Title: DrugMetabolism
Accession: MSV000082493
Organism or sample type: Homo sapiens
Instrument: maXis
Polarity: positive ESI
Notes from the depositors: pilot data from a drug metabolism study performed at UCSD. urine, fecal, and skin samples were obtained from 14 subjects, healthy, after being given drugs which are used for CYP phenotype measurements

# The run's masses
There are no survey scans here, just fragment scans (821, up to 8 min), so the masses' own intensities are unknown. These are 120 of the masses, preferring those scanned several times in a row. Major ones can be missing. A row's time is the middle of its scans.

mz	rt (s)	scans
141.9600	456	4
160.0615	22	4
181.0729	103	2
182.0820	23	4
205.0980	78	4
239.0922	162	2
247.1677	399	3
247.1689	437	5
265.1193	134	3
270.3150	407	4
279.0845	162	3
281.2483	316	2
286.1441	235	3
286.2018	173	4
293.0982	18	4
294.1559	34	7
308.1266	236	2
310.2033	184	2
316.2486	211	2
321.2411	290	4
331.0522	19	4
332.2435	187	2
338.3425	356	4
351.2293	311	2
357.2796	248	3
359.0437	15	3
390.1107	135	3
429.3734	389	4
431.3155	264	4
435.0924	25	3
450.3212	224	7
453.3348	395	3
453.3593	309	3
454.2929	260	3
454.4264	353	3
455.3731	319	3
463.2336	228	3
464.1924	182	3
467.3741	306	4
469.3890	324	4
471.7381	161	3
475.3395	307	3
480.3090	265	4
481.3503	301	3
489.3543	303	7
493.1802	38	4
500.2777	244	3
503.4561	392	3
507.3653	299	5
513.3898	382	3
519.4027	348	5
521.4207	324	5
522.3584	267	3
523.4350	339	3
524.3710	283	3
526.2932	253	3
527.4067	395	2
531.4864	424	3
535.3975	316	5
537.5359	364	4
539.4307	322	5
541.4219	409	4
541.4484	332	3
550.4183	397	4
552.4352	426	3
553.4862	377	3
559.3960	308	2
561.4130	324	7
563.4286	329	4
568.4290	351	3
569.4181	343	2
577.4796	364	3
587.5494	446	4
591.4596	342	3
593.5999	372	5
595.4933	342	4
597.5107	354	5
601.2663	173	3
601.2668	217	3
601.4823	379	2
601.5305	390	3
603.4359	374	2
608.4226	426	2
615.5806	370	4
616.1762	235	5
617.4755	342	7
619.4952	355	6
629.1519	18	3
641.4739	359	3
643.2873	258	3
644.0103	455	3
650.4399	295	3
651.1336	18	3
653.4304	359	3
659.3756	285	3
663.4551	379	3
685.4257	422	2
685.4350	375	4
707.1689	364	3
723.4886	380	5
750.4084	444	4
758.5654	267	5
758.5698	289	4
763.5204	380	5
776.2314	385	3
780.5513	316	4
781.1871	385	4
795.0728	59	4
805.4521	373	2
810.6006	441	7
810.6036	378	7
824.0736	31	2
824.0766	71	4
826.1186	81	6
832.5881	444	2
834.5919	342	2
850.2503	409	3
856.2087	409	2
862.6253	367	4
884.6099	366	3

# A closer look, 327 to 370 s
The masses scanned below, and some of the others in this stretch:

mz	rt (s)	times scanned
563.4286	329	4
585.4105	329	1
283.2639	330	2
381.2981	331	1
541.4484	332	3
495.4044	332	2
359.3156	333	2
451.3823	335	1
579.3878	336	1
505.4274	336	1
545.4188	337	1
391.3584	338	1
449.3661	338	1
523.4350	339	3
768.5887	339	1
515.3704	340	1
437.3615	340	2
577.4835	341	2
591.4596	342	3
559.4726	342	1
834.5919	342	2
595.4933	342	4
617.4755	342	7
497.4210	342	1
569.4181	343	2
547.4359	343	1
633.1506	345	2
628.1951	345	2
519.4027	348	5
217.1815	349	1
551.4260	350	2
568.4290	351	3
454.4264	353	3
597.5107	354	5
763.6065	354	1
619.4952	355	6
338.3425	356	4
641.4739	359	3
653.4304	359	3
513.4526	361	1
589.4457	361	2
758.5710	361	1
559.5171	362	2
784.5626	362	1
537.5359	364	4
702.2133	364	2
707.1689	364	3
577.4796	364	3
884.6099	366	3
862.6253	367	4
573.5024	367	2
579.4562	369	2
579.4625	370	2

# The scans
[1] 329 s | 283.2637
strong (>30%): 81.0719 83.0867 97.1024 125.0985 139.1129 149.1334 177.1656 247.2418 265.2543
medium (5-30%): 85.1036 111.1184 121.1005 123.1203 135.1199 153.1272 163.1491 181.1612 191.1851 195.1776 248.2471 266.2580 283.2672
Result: Ion formula C18H35O2+; adduct and structure open. A better scan would help confirm this.

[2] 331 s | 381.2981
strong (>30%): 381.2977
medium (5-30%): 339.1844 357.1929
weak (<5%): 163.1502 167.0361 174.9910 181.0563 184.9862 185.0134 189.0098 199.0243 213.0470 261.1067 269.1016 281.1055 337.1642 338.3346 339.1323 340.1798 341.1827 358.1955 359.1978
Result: Ion formula probably C21H42NaO4+. This ion alone may not settle the call.

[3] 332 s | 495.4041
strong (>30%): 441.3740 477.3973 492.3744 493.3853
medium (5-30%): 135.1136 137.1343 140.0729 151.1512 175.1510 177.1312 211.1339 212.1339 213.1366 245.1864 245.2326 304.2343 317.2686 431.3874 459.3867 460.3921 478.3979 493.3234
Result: Ion formula probably C30H55O5+.

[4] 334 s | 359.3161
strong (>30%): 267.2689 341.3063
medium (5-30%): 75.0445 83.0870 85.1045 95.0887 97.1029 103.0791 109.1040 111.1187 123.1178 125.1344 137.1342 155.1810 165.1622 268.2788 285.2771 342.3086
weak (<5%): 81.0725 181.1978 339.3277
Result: A weak lead: MG 18:0, C21H42O4, [M+H]+. A better scan would help confirm this. (p = 0.52).
Peaks: 75.0445 C3H7O2+ | 83.0870 C6H11+ | 123.1178 C9H15+ | 137.1342 C10H17+ | 155.1810 C11H23+ | 267.2689 C18H35O+ | 341.3063 C21H41O3+

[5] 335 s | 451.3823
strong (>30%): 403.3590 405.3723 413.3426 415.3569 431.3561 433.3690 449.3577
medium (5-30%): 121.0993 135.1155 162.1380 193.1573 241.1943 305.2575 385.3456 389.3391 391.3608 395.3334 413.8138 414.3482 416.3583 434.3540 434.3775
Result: Neutral losses: C2H4O2 to 391.3608.

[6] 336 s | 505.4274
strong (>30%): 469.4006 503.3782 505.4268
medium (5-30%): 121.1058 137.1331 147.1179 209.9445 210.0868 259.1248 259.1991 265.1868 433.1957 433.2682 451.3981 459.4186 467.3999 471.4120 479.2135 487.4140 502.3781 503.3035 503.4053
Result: Ion formula probably C32H57O4+.

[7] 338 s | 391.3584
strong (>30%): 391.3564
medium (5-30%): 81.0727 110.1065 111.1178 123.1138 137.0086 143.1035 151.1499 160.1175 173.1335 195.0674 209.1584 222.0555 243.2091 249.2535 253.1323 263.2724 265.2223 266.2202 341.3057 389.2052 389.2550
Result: Ion formula probably C26H47O2+. A better scan would help confirm this.

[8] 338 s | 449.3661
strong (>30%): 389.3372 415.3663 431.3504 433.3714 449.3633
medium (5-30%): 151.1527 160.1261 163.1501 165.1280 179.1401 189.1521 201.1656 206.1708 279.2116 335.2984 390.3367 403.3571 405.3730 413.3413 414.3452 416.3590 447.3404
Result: Ion formula probably C28H49O4+. A better scan would help confirm this.

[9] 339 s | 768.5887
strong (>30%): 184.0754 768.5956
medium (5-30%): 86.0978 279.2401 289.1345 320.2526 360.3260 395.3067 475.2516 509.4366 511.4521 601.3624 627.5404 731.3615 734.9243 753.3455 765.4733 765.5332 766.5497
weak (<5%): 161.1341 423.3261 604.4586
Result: ether phosphatidylcholine; PC O-36:4; C44H82NO7P; [M+H]+. Only the total of carbons and double bonds is known.
Peaks: 86.0978 C5H12N+ | 161.1341 C12H17+ | 184.0754 C5H15NO4P+ | 423.3261 C22H48O5P+ | 509.4366 C28H62O5P+ | 511.4521 C35H59O2+ | 627.5404 C41H71O4+ | 768.5956 C44H83NO7P+ (precursor)

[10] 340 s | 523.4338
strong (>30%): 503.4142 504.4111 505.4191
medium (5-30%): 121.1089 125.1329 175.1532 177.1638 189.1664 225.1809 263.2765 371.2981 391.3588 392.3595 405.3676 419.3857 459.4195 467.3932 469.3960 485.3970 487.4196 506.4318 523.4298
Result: Ion formula probably C32H59O5+. A better scan would help confirm this.

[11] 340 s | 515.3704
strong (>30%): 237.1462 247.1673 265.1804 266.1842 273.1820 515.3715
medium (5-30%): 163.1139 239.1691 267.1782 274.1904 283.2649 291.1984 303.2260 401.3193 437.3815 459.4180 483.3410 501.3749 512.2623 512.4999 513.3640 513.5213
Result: Ion formula probably C32H51O5+. A better scan would help confirm this.

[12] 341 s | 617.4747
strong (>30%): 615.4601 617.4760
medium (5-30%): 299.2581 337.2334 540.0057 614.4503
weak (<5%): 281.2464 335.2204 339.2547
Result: Ion formula probably C36H66NaO6+. This ion alone may not settle the call.

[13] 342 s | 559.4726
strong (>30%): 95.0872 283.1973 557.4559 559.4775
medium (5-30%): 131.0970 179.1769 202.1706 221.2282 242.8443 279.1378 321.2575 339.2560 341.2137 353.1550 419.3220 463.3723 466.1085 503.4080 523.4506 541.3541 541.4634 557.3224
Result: Ion formula probably C36H63O4+. A better scan would help confirm this.

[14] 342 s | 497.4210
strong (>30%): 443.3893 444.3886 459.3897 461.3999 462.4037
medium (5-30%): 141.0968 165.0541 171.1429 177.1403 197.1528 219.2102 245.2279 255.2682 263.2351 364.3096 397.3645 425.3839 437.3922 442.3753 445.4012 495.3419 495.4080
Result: Neutral losses: 2 H2O to 461.3999, 3 H2O to 443.3893.

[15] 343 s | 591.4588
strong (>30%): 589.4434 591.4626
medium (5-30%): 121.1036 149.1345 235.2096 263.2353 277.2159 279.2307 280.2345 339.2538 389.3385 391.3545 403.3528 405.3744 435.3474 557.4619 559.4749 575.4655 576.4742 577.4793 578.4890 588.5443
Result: Ion formula probably C36H63O6+. A better scan would help confirm this.

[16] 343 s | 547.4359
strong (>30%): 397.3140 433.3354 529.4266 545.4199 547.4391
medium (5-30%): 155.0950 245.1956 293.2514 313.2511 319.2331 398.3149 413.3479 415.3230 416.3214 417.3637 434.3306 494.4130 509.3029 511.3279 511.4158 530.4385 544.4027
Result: Ion formula probably C34H59O5+.

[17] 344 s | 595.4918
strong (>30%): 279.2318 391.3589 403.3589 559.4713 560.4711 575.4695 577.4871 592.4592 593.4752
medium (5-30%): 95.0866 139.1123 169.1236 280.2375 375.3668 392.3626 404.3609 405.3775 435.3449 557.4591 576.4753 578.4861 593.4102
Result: Ion formula probably C36H67O6+. A better scan would help confirm this.

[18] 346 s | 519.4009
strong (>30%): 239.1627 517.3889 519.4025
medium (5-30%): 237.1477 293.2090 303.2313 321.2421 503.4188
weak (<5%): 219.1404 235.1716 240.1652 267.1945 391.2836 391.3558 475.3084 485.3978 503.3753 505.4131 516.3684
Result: Ranked ion formulas (unconfirmed): C27H55N2O7+ 0.14.

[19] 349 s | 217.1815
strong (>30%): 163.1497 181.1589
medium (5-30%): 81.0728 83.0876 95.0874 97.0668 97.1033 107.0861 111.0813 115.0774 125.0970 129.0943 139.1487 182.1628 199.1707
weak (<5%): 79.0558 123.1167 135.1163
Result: Likely formula C12H24O3 ([M+H]+, ion C12H25O3+). (p = 0.98).
Peaks: 79.0558 C6H7+ | 107.0861 C8H11+ | 111.0813 C7H11O+ | 123.1167 C9H15+ | 139.1487 C10H19+ | 163.1497 C12H19+ | 181.1589 C12H21O+ | 199.1707 C12H23O2+

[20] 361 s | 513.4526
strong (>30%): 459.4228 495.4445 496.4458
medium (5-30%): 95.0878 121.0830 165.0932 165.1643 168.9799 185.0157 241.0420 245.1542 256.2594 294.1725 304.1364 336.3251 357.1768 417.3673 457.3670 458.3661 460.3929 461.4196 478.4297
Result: Ion formula C31H61O5+; adduct and structure open.

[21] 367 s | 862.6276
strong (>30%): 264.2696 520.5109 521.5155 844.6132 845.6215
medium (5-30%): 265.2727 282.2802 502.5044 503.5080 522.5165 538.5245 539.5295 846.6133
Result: A weak lead: Hex2Cer 34:1;O2, C46H87NO13, [M+H]+. (p = 0.60).
Peaks: 264.2696 C18H34N+ | 282.2802 C18H36NO+ | 502.5044 C34H64NO+ | 520.5109 C34H66NO2+ | 538.5245 C34H68NO3+ | 846.6133 C46H86O13+•

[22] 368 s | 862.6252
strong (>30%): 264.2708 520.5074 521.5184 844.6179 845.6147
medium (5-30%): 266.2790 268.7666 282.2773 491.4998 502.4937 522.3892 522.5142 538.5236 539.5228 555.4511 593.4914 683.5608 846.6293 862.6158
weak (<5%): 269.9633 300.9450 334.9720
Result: Ion formula C46H88NO13+; adduct and structure open.

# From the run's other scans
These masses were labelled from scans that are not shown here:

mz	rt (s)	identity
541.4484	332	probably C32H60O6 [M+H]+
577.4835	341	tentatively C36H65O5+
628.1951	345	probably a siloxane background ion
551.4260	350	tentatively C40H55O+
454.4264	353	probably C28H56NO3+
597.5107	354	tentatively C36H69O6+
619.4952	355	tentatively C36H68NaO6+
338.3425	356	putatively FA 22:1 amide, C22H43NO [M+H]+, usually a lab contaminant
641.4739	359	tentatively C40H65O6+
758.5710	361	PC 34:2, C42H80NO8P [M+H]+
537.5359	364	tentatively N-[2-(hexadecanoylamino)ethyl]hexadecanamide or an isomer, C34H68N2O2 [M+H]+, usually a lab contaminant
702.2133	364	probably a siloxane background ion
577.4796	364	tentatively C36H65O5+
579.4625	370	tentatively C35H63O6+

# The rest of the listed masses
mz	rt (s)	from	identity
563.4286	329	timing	probably [M+Na]+ of the molecule that gives 541.4484 (C32H60O6)
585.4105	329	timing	probably [M+2Na-H]+ of the molecule that gives 541.4484 (C32H60O6)
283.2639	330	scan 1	probably C18H35O2+
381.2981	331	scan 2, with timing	probably [M+Na]+ of the molecule that gives 359.3156 (tentatively MG 18:0)
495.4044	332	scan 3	tentatively C30H55O5+
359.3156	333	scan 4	tentatively MG 18:0, C21H42O4 [M+H]+
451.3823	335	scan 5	unlabelled
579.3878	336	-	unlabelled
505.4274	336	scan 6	tentatively C32H57O4+
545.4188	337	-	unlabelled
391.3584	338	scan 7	tentatively C26H47O2+
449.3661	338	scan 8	tentatively C28H49O4+
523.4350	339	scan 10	tentatively C32H59O5+
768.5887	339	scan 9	PC O-36:4, C44H82NO7P [M+H]+
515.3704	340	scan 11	tentatively C32H51O5+
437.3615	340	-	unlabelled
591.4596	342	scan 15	tentatively C36H63O6+
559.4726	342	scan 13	tentatively C36H63O4+
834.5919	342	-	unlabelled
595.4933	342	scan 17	tentatively C36H67O6+
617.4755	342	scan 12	tentatively C36H66NaO6+
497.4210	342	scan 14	unlabelled
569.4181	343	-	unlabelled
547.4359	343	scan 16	tentatively C34H59O5+
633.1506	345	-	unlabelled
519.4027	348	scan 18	unlabelled
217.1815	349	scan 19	probably C12H24O3 [M+H]+
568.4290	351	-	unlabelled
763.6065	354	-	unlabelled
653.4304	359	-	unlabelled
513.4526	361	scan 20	probably C31H61O5+
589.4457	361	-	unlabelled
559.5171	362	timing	probably [M+Na]+ of the molecule that gives 537.5359 (tentatively N-[2-(hexadecanoylamino)ethyl]hexadecanamide or an isomer), usually a lab contaminant
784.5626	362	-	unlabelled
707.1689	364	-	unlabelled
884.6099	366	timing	probably [M+Na]+ of the molecule that gives 862.6253 (tentatively Hex2Cer 34:1;O2)
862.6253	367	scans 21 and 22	tentatively Hex2Cer 34:1;O2, C46H87NO13 [M+H]+
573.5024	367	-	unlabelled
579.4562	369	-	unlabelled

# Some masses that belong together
- At 332 s, 3 masses probably come from one molecule, C32H60O6: 541.4484 [M+H]+, 563.4286 [M+Na]+ and 585.4105 [M+2Na-H]+.
- At 333 s, 2 masses probably come from one molecule, tentatively MG 18:0 (C21H42O4): 359.3156 [M+H]+ and 381.2981 [M+Na]+.
- At 364 s, 2 masses probably come from one molecule, tentatively N-[2-(hexadecanoylamino)ethyl]hexadecanamide or an isomer (C34H68N2O2), usually a lab contaminant: 537.5359 [M+H]+ and 559.5171 [M+Na]+.
- At 367 s, 2 masses probably come from one molecule, tentatively Hex2Cer 34:1;O2 (C46H87NO13): 862.6253 [M+H]+ and 884.6099 [M+Na]+.